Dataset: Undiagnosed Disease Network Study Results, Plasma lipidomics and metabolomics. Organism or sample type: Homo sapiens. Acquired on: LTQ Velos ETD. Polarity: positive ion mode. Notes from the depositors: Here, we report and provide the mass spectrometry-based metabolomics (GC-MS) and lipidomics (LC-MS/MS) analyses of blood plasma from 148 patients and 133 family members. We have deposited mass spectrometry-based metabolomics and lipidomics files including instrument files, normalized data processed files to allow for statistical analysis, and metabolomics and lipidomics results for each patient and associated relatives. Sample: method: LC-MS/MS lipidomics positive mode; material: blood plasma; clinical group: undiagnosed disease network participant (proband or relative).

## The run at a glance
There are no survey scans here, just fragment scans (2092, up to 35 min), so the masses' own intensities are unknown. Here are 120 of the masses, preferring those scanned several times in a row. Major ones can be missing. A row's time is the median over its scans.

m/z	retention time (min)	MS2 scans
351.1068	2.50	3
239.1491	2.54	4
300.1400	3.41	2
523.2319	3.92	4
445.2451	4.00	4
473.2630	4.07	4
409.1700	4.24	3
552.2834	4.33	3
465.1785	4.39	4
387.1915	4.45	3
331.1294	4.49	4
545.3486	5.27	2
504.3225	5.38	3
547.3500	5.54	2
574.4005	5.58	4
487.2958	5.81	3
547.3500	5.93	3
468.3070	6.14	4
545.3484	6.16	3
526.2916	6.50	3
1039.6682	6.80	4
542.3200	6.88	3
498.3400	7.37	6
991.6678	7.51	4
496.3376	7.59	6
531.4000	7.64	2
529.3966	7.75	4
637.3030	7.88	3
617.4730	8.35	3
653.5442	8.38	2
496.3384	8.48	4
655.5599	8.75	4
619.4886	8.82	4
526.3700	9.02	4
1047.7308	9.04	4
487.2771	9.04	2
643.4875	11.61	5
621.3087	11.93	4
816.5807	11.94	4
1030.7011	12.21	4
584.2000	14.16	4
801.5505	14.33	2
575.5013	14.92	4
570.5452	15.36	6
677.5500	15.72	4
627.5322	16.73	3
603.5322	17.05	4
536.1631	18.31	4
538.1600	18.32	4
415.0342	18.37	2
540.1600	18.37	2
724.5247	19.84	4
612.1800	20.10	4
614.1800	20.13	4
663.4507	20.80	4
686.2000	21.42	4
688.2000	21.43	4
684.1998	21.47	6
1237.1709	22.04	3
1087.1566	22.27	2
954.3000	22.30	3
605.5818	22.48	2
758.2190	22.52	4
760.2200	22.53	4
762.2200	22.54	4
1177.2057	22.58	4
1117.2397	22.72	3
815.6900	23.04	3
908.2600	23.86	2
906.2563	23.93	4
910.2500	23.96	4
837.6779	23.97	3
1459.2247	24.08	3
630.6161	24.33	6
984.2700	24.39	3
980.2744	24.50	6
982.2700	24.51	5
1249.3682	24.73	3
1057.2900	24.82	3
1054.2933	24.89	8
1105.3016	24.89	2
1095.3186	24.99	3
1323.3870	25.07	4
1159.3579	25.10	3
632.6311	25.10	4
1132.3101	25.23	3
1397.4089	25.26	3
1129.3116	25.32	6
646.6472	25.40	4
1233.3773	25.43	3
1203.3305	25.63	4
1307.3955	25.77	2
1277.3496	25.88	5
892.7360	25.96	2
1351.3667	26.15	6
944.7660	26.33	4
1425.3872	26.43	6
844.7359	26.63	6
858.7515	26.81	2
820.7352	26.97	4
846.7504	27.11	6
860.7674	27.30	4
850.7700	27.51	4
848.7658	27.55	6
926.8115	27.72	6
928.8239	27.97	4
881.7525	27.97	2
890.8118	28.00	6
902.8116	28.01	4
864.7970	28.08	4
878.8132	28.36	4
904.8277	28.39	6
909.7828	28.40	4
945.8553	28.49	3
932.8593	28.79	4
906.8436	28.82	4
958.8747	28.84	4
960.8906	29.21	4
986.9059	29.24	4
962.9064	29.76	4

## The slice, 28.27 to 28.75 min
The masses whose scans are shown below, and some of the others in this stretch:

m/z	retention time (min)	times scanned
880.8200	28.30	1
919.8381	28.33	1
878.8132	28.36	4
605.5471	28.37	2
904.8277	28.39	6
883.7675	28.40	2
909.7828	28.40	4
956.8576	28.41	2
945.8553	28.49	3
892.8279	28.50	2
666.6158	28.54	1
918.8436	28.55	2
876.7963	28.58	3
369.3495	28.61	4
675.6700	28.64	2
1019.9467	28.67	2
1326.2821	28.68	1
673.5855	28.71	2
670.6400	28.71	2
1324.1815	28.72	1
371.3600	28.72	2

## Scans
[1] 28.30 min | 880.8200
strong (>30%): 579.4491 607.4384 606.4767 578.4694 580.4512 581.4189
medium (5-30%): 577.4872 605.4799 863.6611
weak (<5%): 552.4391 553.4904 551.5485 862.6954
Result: Ion formula probably C55H108NO6+. The selected precursor is its M+2 isotope peak.

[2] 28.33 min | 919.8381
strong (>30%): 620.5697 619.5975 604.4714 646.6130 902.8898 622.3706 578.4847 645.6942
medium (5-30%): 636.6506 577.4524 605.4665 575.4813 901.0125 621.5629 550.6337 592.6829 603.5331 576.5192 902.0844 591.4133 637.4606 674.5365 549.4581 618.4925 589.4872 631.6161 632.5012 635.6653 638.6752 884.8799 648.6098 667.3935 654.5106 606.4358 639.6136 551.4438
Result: Ion formula probably C57H111N2O6+. Another ion of the same compound would help confirm this.

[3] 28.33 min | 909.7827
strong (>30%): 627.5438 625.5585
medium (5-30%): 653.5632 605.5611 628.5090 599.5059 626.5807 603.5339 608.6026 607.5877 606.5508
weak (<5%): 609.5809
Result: Ion formula C57H106NaO6+; adduct and structure open. A better scan would help confirm this.

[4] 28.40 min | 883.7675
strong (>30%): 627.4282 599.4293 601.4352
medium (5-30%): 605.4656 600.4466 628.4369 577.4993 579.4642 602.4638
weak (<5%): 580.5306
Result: Ion formula C55H104NaO6+; adduct and structure open. A better scan would help confirm this. Much of the strong signal is not assigned to this ion.

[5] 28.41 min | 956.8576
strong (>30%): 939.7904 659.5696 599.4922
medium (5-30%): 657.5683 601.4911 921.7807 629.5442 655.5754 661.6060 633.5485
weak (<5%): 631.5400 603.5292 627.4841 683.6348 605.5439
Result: Ion formula C61H114NO6+; adduct and structure open. Much of the strong signal is not assigned to this ion.

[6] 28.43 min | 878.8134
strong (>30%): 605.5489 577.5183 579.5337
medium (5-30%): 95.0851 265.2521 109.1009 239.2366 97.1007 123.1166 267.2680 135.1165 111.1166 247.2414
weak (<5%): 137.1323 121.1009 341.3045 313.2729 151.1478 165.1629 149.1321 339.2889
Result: Lipid: TG 52:1 (C55H104O6, [M+NH4]+).
Assigned peaks: m/z 95.0851 C7H11+; m/z 97.1007 C7H13+; m/z 109.1009 C8H13+; m/z 111.1166 C8H15+; m/z 121.1009 C9H13+; m/z 123.1166 C9H15+; m/z 135.1165 C10H15+; m/z 137.1323 C10H17+; m/z 239.2366 C16H31O+; m/z 247.2414 C18H31+; m/z 265.2521 C18H33O+; m/z 267.2680 C18H35O+; m/z 577.5183 C37H69O4+; m/z 579.5337 C37H71O4+; m/z 605.5489 C39H73O4+

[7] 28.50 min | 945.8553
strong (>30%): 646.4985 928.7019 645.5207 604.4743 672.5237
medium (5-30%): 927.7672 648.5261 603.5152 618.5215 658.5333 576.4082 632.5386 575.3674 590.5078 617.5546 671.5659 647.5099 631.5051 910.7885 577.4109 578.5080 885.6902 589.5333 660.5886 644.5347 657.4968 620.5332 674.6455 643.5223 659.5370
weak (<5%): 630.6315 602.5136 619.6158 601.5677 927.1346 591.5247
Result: Ion formula probably C59H113N2O6+. Another ion of the same compound would help confirm this. Much of the strong signal is not assigned to this ion.

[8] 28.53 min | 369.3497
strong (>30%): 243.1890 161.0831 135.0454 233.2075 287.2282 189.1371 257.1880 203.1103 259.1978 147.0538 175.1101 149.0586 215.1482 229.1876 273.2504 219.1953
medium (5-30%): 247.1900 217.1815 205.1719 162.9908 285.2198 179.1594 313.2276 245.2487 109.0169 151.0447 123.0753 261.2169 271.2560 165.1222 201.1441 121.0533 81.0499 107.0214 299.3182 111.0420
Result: Ion formula C27H45+; adduct and structure open. A better scan would help confirm this. Much of the strong signal is not assigned to this ion.

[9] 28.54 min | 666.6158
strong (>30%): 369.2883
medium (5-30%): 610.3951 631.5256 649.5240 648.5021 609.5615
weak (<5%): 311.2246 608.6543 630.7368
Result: Ion formula probably C45H80NO2+. A better scan would help confirm this. Much of the strong signal is not assigned to this ion.

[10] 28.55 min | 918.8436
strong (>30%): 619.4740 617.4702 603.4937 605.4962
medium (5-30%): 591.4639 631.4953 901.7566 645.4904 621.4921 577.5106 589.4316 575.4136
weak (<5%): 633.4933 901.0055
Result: Ion formula probably C58H112NO6+. Much of the strong signal is not assigned to this ion.

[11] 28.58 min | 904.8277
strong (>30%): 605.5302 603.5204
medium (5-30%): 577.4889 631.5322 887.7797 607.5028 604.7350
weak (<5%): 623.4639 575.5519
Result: Ion formula probably C57H110NO6+. A better scan would help confirm this. Much of the strong signal is not assigned to this ion.

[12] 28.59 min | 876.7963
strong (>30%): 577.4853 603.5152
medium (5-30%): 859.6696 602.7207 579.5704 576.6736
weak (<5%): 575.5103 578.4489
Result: Ion formula probably C55H106NO6+.

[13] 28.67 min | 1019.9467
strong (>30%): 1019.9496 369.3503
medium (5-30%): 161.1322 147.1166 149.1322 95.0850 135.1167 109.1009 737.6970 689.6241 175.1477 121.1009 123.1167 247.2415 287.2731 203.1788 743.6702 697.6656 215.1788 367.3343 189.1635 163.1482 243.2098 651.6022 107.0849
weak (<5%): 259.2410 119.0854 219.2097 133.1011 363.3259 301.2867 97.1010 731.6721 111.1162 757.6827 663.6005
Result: Ion formula probably C72H123O2+. A better scan would help confirm this.
Candidates for C72H122O2 [M+H]+, with the chance of each: CC(C)CCCC(C)C1CCC2C3CC=C4CC(CCCCCCCCC=CCCCCCCCC(=O)OC5CCC6(C)C(=CCC7C6CCC6(C)C(C(C)CCCC(C)C)CCC76)C5)CCC4(C)C3CCC12C, p=0.25; not listed, p=0.75
Assigned peaks: m/z 95.0850 C7H11+; m/z 97.1010 C7H13+; m/z 107.0849 C8H11+; m/z 109.1009 C8H13+; m/z 111.1162 C8H15+; m/z 119.0854 C9H11+; m/z 121.1009 C9H13+; m/z 123.1167 C9H15+; m/z 133.1011 C10H13+; m/z 135.1167 C10H15+; m/z 147.1166 C11H15+; m/z 149.1322 C11H17+; m/z 161.1322 C12H17+; m/z 163.1482 C12H19+; m/z 175.1477 C13H19+; m/z 189.1635 C14H21+; m/z 203.1788 C15H23+; m/z 215.1788 C16H23+; m/z 219.2097 C16H27+; m/z 243.2098 C18H27+; m/z 247.2415 C18H31+; m/z 259.2410 C19H31+; m/z 287.2731 C21H35+; m/z 301.2867 C22H37+; m/z 363.3259 C24H43O2+; m/z 367.3343 C27H43+; m/z 369.3503 C27H45+; m/z 651.6022 C45H79O2+; m/z 689.6241 C48H81O2+; m/z 697.6656 C51H85+; m/z 731.6721 C51H87O2+; m/z 737.6970 C54H89+; m/z 743.6702 C52H87O2+; m/z 757.6827 C53H89O2+; m/z 1019.9496 C72H123O2+ (precursor)

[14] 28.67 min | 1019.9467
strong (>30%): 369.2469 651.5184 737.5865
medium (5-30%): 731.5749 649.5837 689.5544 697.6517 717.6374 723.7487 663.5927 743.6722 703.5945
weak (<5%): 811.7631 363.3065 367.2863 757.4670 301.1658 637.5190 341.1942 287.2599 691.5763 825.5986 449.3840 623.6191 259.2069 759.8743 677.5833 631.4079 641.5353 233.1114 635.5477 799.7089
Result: Ion formula probably C72H123O2+. A better scan would help confirm this. Much of the strong signal is not assigned to this ion.

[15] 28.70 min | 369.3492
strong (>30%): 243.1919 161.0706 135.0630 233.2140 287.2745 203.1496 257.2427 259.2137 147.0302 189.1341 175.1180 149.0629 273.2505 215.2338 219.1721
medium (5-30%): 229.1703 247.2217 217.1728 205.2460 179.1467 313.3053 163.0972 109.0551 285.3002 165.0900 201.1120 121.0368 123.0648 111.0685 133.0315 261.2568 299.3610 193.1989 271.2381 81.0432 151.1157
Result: Ion formula C27H45+; adduct and structure open. A better scan would help confirm this. Much of the strong signal is not assigned to this ion.

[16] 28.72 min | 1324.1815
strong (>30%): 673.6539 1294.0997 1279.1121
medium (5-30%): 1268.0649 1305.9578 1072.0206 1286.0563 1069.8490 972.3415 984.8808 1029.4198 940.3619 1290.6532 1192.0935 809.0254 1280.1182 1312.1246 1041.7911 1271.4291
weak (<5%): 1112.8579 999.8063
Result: Ion formula probably C90H156NaO4+. Another ion of the same compound would help confirm this.

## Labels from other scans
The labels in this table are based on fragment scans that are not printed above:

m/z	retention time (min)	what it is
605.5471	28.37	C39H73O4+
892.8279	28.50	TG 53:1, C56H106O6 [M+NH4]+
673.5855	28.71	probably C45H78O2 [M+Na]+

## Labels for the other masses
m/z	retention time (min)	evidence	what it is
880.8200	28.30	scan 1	perhaps an isotope peak of C55H108NO6+
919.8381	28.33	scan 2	tentatively C57H111N2O6+
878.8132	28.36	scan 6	TG 52:1, C55H104O6 [M+NH4]+
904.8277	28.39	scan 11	tentatively C57H110NO6+ (the spectrum may be mixed)
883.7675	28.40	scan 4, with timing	probably [M+Na]+ of the molecule that gives 878.8132 (TG 52:1)
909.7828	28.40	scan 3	probably C57H106NaO6+
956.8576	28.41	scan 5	probably C61H114NO6+ (the spectrum may be mixed)
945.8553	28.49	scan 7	tentatively C59H113N2O6+ (the spectrum may be mixed)
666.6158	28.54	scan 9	tentatively C45H80NO2+ (the spectrum may be mixed)
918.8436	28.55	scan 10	tentatively C58H112NO6+ (the spectrum may be mixed)
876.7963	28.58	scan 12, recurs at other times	tentatively C55H106NO6+ (perhaps background, or a peak's tail)
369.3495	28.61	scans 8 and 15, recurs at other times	probably C27H45+ (the spectrum may be mixed) (perhaps background, or a peak's tail)
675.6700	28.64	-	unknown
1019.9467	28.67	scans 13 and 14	tentatively C72H123O2+
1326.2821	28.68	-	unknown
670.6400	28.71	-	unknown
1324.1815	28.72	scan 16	tentatively C90H156NaO4+
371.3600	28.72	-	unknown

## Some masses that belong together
- At 28.36 min, 2 masses probably come from one molecule, TG 52:1 (C55H104O6): 878.8132 [M+NH4]+ and 883.7675 [M+Na]+.